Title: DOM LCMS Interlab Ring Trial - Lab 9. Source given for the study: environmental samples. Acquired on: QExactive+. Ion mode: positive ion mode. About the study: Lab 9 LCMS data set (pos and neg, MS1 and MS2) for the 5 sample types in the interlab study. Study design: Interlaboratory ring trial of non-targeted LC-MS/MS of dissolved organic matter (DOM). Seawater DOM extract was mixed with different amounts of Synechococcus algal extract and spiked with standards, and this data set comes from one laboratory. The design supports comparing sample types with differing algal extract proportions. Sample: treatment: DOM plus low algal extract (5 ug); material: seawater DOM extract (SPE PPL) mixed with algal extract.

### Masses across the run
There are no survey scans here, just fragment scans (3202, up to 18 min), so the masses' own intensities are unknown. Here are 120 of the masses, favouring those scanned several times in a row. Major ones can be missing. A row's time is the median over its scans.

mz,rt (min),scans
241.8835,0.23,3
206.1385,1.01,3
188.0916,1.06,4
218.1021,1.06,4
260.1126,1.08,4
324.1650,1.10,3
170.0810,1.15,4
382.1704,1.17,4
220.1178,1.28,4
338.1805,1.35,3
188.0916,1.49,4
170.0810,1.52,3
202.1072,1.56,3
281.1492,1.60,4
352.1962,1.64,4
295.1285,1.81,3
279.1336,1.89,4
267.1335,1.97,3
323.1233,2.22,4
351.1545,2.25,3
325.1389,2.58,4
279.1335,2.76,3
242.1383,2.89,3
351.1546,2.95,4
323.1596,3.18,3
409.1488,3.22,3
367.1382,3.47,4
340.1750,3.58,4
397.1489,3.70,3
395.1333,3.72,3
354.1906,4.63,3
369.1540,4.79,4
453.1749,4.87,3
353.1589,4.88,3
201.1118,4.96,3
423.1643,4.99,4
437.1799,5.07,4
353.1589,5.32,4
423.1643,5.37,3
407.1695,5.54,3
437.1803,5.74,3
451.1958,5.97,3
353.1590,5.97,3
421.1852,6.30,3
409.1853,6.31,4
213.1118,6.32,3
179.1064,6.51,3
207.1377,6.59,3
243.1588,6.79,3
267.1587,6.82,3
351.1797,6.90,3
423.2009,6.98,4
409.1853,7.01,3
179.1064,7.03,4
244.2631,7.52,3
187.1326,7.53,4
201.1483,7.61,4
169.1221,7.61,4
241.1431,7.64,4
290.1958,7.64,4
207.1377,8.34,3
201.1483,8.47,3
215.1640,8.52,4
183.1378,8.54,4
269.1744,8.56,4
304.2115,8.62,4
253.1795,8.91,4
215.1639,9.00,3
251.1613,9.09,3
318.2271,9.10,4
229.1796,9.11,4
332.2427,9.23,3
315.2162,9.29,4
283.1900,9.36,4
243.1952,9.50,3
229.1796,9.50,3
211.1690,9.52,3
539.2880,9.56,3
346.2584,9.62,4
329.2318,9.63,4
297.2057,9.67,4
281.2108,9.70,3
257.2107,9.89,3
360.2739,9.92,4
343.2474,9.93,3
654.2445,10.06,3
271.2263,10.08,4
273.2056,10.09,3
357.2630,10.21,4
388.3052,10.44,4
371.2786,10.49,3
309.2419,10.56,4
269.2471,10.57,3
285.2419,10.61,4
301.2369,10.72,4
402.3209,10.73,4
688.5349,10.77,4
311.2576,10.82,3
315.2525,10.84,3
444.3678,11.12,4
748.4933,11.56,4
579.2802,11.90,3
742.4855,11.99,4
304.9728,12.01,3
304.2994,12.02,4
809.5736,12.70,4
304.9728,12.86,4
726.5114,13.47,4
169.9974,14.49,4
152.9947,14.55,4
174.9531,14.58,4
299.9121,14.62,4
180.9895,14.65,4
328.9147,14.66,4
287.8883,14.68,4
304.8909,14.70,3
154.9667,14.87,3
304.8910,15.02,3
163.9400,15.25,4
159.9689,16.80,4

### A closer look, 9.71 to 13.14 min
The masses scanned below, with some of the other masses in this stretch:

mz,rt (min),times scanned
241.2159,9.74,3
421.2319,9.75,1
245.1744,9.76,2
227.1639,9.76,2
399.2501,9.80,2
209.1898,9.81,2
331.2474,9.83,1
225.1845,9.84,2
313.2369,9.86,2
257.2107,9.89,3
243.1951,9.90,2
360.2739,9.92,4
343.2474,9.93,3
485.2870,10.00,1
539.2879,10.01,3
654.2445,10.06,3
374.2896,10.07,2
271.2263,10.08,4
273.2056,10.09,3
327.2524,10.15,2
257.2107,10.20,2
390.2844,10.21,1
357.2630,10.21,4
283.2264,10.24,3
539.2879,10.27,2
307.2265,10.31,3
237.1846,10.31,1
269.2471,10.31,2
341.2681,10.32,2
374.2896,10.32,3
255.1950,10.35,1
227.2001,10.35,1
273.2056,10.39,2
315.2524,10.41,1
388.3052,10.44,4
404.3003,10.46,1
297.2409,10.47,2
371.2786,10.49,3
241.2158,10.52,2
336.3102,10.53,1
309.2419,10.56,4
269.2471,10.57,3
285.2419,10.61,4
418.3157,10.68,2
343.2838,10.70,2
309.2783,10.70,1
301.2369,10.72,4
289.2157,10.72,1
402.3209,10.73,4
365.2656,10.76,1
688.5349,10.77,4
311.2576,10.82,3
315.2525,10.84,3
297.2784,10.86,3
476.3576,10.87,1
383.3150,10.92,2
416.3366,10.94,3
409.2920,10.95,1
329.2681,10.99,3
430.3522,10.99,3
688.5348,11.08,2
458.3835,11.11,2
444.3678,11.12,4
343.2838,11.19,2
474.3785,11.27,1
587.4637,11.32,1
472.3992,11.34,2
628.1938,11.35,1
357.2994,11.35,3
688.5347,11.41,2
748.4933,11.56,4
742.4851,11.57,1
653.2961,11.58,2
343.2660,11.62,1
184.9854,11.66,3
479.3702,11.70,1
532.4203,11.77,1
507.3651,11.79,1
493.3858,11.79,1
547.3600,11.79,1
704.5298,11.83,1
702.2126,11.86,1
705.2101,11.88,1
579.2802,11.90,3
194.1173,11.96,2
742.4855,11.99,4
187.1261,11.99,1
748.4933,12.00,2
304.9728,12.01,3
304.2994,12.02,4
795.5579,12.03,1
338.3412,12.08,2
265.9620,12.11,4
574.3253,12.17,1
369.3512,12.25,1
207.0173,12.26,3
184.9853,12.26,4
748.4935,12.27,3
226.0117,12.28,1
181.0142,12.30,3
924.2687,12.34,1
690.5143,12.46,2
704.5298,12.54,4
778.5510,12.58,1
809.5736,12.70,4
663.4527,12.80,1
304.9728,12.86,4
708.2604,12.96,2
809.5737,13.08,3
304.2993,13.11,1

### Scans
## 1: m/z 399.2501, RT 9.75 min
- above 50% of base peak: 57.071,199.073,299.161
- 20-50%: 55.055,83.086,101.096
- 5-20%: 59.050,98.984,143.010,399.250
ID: C18H39O7P, seen as [M+H]+; assigned to Tri(butoxyethyl)phosphate, CCCCOCCOP(=O)(OCCOCCCC)OCCOCCCC. Class: Organic phosphoric acids and derivatives.
Peak assignments:
- 55.055 = C4H7+
- 57.071 = C4H9+
- 59.050 = C3H7O+
- 83.086 = C6H11+
- 98.984 = H4O4P+
- 101.096 = C6H13O+
- 143.010 = C2H8O5P+
- 199.073 = C6H16O5P+
- 399.250 = precursor
Possible structures for C18H39O7P [M+H]+ (probability):
- Tri(butoxyethyl)phosphate, CCCCOCCOP(=O)(OCCOCCCC)OCCOCCCC: 0.97
- something else: 0.03

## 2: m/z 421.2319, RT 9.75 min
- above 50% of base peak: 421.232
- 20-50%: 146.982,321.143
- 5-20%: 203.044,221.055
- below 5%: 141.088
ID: Appears at about the same time as scan 1, and the two masses fit one molecule, C18H39O7P, as [M+H]+ there and [M+Na]+ here. The ion is then C18H39NaO7P+.
Peak assignments:
- 141.088 = C6H14NaO2+
- 146.982 = C2H5NaO4P+
- 203.044 = C6H13NaO4P+
- 221.055 = C6H15NaO5P+
- 421.232 = precursor
Possible structures for C18H39O7P [M+Na]+ (probability):
- Tri(butoxyethyl)phosphate, CCCCOCCOP(=O)(OCCOCCCC)OCCOCCCC: 0.17
- something else: 0.83

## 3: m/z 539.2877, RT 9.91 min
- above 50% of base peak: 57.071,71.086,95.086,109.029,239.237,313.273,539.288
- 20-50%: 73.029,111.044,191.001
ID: Best ion formula, uncertain: C25H47O10S+.
Peak assignments:
- 57.071 = C4H9+
- 71.086 = C5H11+
- 73.029 = C3H5O2+
- 95.086 = C7H11+
- 109.029 = C6H5O2+
- 111.044 = C6H7O2+
- 191.001 = C6H7O5S+
- 239.237 = C16H31O+
- 539.288 = precursor

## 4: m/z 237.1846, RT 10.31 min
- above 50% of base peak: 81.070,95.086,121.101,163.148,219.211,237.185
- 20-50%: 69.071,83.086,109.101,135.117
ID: The ion is C15H25O2+.
Peak assignments:
- 69.071 = C5H9+
- 81.070 = C6H9+
- 83.086 = C6H11+
- 95.086 = C7H11+
- 109.101 = C8H13+
- 121.101 = C9H13+
- 135.117 = C10H15+
- 163.148 = C12H19+ (C3H6O2 lost)
- 237.185 = precursor

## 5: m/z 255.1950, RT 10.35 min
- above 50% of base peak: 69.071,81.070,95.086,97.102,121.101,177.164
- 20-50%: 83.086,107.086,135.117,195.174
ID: Tentatively 14-methoxy-14-oxotetradecanoic acid, COC(=O)CCCCCCCCCCCCC(=O)O or a related isomer (C15H28O4, [M+H-H2O]+).
Peak assignments:
- 69.071 = C5H9+
- 81.070 = C6H9+
- 83.086 = C6H11+
- 95.086 = C7H11+
- 97.102 = C7H13+
- 107.086 = C8H11+
- 121.101 = C9H13+
- 135.117 = C10H15+
- 177.164 = C13H21+ (C2H6O3 lost)
- 195.174 = C13H23O+ (C2H4O2 lost)
Possible structures for C15H28O4 [M+H-H2O]+ (probability):
- 14-methoxy-14-oxotetradecanoic acid, COC(=O)CCCCCCCCCCCCC(=O)O: 0.26
- something else: 0.74

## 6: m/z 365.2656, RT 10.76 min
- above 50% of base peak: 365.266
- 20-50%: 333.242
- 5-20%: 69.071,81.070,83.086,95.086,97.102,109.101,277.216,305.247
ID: The ion is C20H38NaO4+. Another ion of the same compound would help confirm this.
Peak assignments:
- 69.071 = C5H9+
- 81.070 = C6H9+
- 83.086 = C6H11+
- 95.086 = C7H11+
- 97.102 = C7H13+
- 109.101 = C8H13+
- 277.216 = C18H29O2+
- 305.247 = C20H33O2+
- 365.266 = precursor

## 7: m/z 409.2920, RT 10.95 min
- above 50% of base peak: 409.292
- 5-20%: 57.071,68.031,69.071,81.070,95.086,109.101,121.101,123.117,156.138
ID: C22H42NaO5+; most likely C22H42O5 as [M+Na]+. No structure assigned. Another ion of the same compound would help confirm this.
Peak assignments:
- 57.071 = C4H9+
- 69.071 = C5H9+
- 81.070 = C6H9+
- 95.086 = C7H11+
- 109.101 = C8H13+
- 121.101 = C9H13+
- 123.117 = C9H15+
- 409.292 = precursor

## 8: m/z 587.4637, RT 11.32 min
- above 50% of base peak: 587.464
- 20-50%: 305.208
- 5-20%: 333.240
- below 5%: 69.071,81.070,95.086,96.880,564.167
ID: Best ion formula, uncertain: C35H64NaO5+.

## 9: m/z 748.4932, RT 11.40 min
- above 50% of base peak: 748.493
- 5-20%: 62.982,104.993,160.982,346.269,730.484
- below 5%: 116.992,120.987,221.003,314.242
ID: Precursor loses H2O to 730.484.

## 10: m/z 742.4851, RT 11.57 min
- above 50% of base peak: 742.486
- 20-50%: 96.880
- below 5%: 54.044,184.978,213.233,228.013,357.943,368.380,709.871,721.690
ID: Best ion formula, uncertain: C38H73KNO10+. Another ion of the same compound would help confirm this.

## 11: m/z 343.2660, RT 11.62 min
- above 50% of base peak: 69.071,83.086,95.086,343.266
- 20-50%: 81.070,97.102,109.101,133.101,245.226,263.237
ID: Best ion formula, uncertain: C20H39O2S+.
Peak assignments:
- 69.071 = C5H9+
- 81.070 = C6H9+
- 83.086 = C6H11+
- 95.086 = C7H11+
- 97.102 = C7H13+
- 109.101 = C8H13+
- 133.101 = C10H13+
- 245.226 = C18H29+
- 263.237 = C18H31O+
- 343.266 = precursor

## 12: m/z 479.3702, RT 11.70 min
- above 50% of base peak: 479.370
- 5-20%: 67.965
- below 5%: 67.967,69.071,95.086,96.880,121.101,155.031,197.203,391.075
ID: Small ions: 121.101 C9H13+, 95.086 C7H11+.

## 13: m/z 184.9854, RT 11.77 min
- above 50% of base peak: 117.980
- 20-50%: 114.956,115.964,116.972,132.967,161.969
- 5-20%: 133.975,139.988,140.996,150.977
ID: Likely inorganic or metal-containing ion.

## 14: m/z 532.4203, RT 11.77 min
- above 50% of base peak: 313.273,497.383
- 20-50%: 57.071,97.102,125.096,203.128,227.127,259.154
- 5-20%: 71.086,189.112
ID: The ion is C29H58NO7+.
Peak assignments:
- 57.071 = C4H9+
- 71.086 = C5H11+
- 97.102 = C7H13+
- 125.096 = C8H13O+
- 189.112 = C9H17O4+
- 203.128 = C10H19O4+
- 227.127 = C12H19O4+
- 259.154 = C13H23O5+

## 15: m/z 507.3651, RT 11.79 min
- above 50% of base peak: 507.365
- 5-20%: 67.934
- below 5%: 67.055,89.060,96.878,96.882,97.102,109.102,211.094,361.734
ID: Small ions: 109.102 C8H13+, 97.102 C7H13+, 89.060 C4H9O2+, 67.055 C5H7+.

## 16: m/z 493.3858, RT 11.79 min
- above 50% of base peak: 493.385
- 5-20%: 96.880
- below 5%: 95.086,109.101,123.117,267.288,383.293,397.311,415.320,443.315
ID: Small ions: 123.117 C9H15+, 109.101 C8H13+, 95.086 C7H11+.

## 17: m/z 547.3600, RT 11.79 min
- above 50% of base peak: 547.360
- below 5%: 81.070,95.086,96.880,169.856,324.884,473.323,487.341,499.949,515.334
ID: Best ion formula, uncertain: C30H52NaO7+.

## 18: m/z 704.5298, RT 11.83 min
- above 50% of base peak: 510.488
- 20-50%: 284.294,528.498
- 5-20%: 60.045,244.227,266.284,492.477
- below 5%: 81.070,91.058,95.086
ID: Tentatively Alpha-Galactouronosylceramide II, CCCCCCCCCCCCCCCC(O)C(COC1OC(C(=O)O)C(O)C(O)C1O)NC(=O)C(O)CCCCCCCCCCCC or a related isomer (C38H73NO10, [M+H]+).
Peak assignments:
- 60.045 = C2H6NO+
- 81.070 = C6H9+
- 95.086 = C7H11+
- 244.227 = C14H30NO2+
- 266.284 = C18H36N+
- 492.477 = C32H62NO2+
- 510.488 = C32H64NO3+
- 528.498 = C32H66NO4+

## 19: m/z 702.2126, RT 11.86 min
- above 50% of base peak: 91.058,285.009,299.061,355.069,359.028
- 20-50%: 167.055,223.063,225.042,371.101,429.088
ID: Likely siloxane background ion.

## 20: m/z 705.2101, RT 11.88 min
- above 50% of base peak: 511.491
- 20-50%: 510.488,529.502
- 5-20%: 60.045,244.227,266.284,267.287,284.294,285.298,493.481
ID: Unknown.

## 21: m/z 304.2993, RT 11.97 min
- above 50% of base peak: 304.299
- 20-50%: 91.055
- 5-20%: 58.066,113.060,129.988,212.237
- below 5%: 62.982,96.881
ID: [M]+ of C21H38N: Benzododecinium, CCCCCCCCCCCC[N+](C)(C)Cc1ccccc1, or an isomer much like it.
Peak assignments:
- 58.066 = C3H8N+
- 91.055 = C7H7+
- 212.237 = C14H30N+ (C7H8 lost)
- 304.299 = precursor

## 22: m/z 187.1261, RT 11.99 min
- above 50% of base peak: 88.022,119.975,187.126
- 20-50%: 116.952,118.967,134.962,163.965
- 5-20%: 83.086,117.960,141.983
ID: [M+H]+ of C9H18N2S; best candidate, uncertain: 3-cyclohexyl-1,1-dimethylthiourea, CN(C)C(=S)NC1CCCCC1. Much of the strong signal is not assigned to this ion.

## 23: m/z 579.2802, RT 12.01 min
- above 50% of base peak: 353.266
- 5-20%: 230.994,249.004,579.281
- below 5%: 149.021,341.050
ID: The ion is C25H48NaO11S+.

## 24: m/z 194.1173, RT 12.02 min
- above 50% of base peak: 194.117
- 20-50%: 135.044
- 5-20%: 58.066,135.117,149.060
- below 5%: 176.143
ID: Tentatively (4-carboxyphenyl)methyl-trimethylazanium, C[N+](C)(C)Cc1ccc(C(=O)O)cc1 or a related isomer (C11H16NO2, [M]+).
Peak assignments:
- 58.066 = C3H8N+
- 135.044 = C8H7O2+ (C3H9N lost)
- 135.117 = C10H15+ (CHNO2 lost)
- 149.060 = C9H9O2+ (C2H7N lost)
- 194.117 = precursor
Possible structures for C11H16NO2 [M]+ (probability):
- (4-carboxyphenyl)methyl-trimethylazanium, C[N+](C)(C)Cc1ccc(C(=O)O)cc1: 0.33
- (3-carboxyphenyl)methyl-trimethylazanium, C[N+](C)(C)Cc1cccc(C(=O)O)c1: 0.06
- something else: 0.61

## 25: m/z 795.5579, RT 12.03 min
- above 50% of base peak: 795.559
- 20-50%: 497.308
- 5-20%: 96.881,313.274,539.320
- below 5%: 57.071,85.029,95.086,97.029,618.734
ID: C43H80NaO11+; most likely C43H80O11 as [M+Na]+. No structure assigned.
Peak assignments:
- 57.071 = C4H9+
- 85.029 = C4H5O2+
- 95.086 = C7H11+
- 97.029 = C5H5O2+
- 313.274 = C19H37O3+
- 497.308 = C25H46NaO8+
- 539.320 = C27H48NaO9+
- 795.559 = precursor

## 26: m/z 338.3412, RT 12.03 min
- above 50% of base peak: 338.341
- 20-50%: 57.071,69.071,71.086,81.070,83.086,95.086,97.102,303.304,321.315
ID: C22H44NO+; most likely C22H43NO as [M+H]+. No structure assigned. Class: Fatty Acyls.
Peak assignments:
- 57.071 = C4H9+
- 69.071 = C5H9+
- 71.086 = C5H11+
- 81.070 = C6H9+
- 83.086 = C6H11+
- 95.086 = C7H11+
- 97.102 = C7H13+
- 303.304 = C22H39+ (H2O + NH3 lost)
- 338.341 = precursor

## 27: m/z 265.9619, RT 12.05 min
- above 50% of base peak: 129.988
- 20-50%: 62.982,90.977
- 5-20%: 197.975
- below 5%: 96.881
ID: Likely inorganic or metal-containing ion.

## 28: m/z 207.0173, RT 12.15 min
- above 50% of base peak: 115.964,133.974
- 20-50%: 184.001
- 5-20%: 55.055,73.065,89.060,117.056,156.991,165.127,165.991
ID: Likely inorganic or metal-containing ion. This scan alone may not settle the call.

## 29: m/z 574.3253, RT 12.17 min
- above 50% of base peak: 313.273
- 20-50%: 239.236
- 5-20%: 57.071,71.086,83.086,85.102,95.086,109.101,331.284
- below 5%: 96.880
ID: The ion is C25H52NO11S+.

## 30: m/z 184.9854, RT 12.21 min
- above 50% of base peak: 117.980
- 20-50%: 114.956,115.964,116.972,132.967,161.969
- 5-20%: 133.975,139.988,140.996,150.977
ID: Likely inorganic or metal-containing ion.

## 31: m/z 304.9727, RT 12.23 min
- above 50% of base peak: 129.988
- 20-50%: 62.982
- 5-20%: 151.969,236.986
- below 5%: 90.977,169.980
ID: Likely inorganic or metal-containing ion.

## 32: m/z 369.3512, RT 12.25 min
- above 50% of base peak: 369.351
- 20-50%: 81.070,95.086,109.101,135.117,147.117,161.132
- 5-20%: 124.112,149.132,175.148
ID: Tentatively 5-beta-cholestan-3-beta,6-beta-diol, CC(C)CCCC(C)C1CCC2C3CC(O)C4CC(O)CCC4(C)C3CCC12C or a related isomer (C27H48O2, [M+H-2H2O]+). Class: Steroids and steroid derivatives.
Peak assignments:
- 81.070 = C6H9+
- 95.086 = C7H11+
- 109.101 = C8H13+
- 135.117 = C10H15+
- 147.117 = C11H15+
- 149.132 = C11H17+
- 161.132 = C12H17+
- 175.148 = C13H19+
- 369.351 = precursor

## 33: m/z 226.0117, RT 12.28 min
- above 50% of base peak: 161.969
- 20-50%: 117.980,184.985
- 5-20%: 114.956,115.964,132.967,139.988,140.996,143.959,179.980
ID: Likely inorganic or metal-containing ion.

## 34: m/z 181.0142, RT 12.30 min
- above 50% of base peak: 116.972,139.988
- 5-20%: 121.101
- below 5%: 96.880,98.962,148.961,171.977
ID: Likely inorganic or metal-containing ion.

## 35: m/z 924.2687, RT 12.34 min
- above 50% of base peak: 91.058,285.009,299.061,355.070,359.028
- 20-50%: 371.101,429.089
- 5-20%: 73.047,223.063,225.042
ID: Likely siloxane background ion.

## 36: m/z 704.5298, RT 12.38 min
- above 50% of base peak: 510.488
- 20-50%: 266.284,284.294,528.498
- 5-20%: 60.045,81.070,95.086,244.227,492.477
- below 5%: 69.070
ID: Tentatively Alpha-Galactouronosylceramide II, CCCCCCCCCCCCCCCC(O)C(COC1OC(C(=O)O)C(O)C(O)C1O)NC(=O)C(O)CCCCCCCCCCCC or a related isomer (C38H73NO10, [M+H]+).
Peak assignments:
- 60.045 = C2H6NO+
- 81.070 = C6H9+
- 95.086 = C7H11+
- 244.227 = C14H30NO2+
- 266.284 = C18H36N+
- 492.477 = C32H62NO2+
- 510.488 = C32H64NO3+
- 528.498 = C32H66NO4+

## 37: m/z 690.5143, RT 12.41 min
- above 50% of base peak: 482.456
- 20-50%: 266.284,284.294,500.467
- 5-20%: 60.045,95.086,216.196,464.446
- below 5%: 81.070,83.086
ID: The ion is C37H72NO10+.

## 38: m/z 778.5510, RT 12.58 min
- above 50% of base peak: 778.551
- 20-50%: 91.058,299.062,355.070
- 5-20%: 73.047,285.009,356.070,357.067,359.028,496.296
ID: Unknown.

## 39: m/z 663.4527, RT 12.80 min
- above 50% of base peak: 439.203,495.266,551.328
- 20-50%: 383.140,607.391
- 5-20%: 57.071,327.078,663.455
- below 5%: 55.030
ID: Tris(2,4-di-tert-butylphenyl)phosphate, C42H63O4P, [M+H]+, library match (level 2). SMILES CC(C)(C)c1ccc(OP(=O)(Oc2ccc(C(C)(C)C)cc2C(C)(C)C)Oc2ccc(C(C)(C)C)cc2C(C)(C)C)c(C(C)(C)C)c1.
Peak assignments:
- 439.203 = C26H32O4P+
- 495.266 = C30H40O4P+
- 551.328 = C34H48O4P+
- 607.391 = C38H56O4P+ (C4H8 lost)
- 663.455 = precursor

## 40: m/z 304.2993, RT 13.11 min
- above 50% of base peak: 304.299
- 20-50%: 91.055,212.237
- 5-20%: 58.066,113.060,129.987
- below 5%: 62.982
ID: [M]+ of C21H38N: Benzododecinium, CCCCCCCCCCCC[N+](C)(C)Cc1ccccc1, or an isomer much like it.
Peak assignments:
- 58.066 = C3H8N+
- 91.055 = C7H7+
- 212.237 = C14H30N+ (C7H8 lost)
- 304.299 = precursor

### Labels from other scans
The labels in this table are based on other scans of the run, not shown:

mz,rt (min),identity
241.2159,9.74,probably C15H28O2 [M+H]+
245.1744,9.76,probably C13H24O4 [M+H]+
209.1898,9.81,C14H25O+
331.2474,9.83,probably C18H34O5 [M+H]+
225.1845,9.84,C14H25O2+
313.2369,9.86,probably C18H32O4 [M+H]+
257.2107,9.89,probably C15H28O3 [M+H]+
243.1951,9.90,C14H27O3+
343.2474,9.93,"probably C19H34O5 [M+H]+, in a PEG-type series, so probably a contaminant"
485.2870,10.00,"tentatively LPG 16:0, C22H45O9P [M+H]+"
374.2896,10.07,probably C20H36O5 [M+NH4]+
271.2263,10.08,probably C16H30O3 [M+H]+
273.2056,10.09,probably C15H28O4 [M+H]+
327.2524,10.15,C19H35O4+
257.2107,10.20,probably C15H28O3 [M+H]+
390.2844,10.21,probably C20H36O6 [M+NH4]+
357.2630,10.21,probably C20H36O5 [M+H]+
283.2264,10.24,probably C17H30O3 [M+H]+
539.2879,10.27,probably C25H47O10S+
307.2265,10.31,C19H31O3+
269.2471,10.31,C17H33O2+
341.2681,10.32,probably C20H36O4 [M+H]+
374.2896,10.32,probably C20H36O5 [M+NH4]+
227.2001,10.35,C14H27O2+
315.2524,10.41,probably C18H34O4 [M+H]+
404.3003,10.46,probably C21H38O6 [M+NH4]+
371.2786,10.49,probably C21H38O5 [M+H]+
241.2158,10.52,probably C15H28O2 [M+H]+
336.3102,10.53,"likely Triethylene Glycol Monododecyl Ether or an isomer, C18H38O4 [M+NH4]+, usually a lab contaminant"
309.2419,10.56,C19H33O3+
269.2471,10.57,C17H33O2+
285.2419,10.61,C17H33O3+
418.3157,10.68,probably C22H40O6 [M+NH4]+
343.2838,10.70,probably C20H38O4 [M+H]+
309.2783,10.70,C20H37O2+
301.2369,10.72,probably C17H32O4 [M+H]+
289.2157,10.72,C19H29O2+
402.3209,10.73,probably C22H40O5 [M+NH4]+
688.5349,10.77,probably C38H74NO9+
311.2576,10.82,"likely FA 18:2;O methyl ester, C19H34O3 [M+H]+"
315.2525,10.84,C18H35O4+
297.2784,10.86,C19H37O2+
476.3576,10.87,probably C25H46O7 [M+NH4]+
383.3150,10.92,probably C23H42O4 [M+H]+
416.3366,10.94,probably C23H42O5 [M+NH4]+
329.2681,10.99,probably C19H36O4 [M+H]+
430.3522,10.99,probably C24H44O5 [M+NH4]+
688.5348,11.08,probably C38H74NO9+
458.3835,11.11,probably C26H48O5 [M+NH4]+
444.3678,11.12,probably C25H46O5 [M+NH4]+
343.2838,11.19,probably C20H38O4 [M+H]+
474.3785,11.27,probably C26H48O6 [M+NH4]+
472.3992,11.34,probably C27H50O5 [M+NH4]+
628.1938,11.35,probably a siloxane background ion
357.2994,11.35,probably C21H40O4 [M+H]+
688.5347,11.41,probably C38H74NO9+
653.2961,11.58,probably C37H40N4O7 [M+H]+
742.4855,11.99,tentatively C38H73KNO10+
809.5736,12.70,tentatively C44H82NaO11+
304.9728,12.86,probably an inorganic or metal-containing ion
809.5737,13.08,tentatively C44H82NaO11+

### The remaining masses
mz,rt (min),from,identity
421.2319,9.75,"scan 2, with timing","probably [M+Na]+ of the molecule that gives 399.2501 (Tri(butoxyethyl)phosphate), usually a lab contaminant"
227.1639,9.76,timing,probably [M+H-H2O]+ of the molecule that gives 245.1744 (C13H24O4)
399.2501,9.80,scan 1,"Tri(butoxyethyl)phosphate, C18H39O7P [M+H]+, usually a lab contaminant"
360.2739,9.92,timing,"probably [M+NH4]+ of the molecule that gives 343.2474 (C19H34O5), in a PEG-type series, so probably a contaminant"
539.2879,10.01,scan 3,tentatively C25H47O10S+
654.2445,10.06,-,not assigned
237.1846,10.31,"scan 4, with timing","probably [M+H-2H2O]+ of the molecule that gives 255.1950 (tentatively 14-methoxy-14-oxotetradecanoic acid or an isomer), though it lies in a PEG-type series"
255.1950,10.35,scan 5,"tentatively 14-methoxy-14-oxotetradecanoic acid or an isomer, C15H28O4 [M+H-H2O]+, though it lies in a PEG-type series"
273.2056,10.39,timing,"probably [M+H]+ of the molecule that gives 255.1950 (tentatively 14-methoxy-14-oxotetradecanoic acid or an isomer), though it lies in a PEG-type series"
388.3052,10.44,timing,probably [M+NH4]+ of the molecule that gives 371.2786 (C21H38O5)
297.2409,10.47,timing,probably [M+H-H2O]+ of the molecule that gives 315.2524 (C18H34O4)
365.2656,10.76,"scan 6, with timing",probably [M+Na]+ of the molecule that gives 343.2838 (C20H38O4)
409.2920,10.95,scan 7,probably C22H42O5 [M+Na]+
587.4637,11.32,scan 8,tentatively C35H64NaO5+
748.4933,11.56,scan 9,not assigned
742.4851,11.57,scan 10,tentatively C38H73KNO10+
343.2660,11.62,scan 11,tentatively C20H39O2S+
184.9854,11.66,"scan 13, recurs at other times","probably an inorganic or metal-containing ion (perhaps background, or a peak's tail)"
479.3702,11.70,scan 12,not assigned
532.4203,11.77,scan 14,C29H58NO7+
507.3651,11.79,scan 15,not assigned
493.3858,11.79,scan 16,not assigned
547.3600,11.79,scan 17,tentatively C30H52NaO7+
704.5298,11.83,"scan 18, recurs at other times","tentatively Alpha-Galactouronosylceramide II or an isomer, C38H73NO10 [M+H]+ (perhaps background, or a peak's tail)"
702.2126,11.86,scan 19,probably a siloxane background ion
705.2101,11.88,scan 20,not assigned
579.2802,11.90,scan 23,probably C25H48NaO11S+
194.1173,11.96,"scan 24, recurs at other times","tentatively (4-carboxyphenyl)methyl-trimethylazanium or an isomer, C11H16NO2 [M]+, usually a lab contaminant (perhaps background, or a peak's tail)"
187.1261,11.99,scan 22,"tentatively 3-cyclohexyl-1,1-dimethylthiourea, C9H18N2S [M+H]+ (the spectrum may be mixed)"
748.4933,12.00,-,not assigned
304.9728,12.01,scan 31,probably an inorganic or metal-containing ion
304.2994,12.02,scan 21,"Benzododecinium or an isomer, C21H38N [M]+, usually a lab contaminant"
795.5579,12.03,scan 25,probably C43H80O11 [M+Na]+
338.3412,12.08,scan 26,probably C22H43NO [M+H]+
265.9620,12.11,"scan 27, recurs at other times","probably an inorganic or metal-containing ion (perhaps background, or a peak's tail)"
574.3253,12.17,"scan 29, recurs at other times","probably C25H52NO11S+ (perhaps background, or a peak's tail)"
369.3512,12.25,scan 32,"tentatively 5-beta-cholestan-3-beta,6-beta-diol or an isomer, C27H48O2 [M+H-2H2O]+"
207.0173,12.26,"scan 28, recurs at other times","probably an inorganic or metal-containing ion (perhaps background, or a peak's tail)"
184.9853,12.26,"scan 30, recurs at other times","probably an inorganic or metal-containing ion (perhaps background, or a peak's tail)"
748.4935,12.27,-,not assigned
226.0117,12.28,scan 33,probably an inorganic or metal-containing ion
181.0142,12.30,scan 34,probably an inorganic or metal-containing ion
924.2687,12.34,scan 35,probably a siloxane background ion
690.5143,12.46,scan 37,probably C37H72NO10+
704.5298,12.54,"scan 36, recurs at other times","tentatively Alpha-Galactouronosylceramide II or an isomer, C38H73NO10 [M+H]+ (perhaps background, or a peak's tail)"
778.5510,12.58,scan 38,not assigned
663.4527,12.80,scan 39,"putatively Tris(2,4-di-tert-butylphenyl)phosphate, C42H63O4P [M+H]+, usually a lab contaminant"
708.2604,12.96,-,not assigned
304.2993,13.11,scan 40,"Benzododecinium or an isomer, C21H38N [M]+, usually a lab contaminant"

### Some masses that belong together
- At 9.76 min, 2 masses probably come from one molecule, C13H24O4: 245.1744 [M+H]+ and 227.1639 [M+H-H2O]+.
- At 9.80 min, 2 masses probably come from one molecule, Tri(butoxyethyl)phosphate (C18H39O7P), usually a lab contaminant: 399.2501 [M+H]+ and 421.2319 [M+Na]+.
- At 9.93 min, 2 masses probably come from one molecule, C19H34O5, in a PEG-type series, so probably a contaminant: 343.2474 [M+H]+ and 360.2739 [M+NH4]+.
- At 10.35 min, 3 masses probably come from one molecule, tentatively 14-methoxy-14-oxotetradecanoic acid or an isomer (C15H28O4), though it lies in a PEG-type series: 255.1950 [M+H-H2O]+, 273.2056 [M+H]+ and 237.1846 [M+H-2H2O]+.
- At 10.41 min, 2 masses probably come from one molecule, C18H34O4: 315.2524 [M+H]+ and 297.2409 [M+H-H2O]+.
- At 10.49 min, 2 masses probably come from one molecule, C21H38O5: 371.2786 [M+H]+ and 388.3052 [M+NH4]+.
- At 10.70 min, 2 masses probably come from one molecule, C20H38O4: 343.2838 [M+H]+ and 365.2656 [M+Na]+.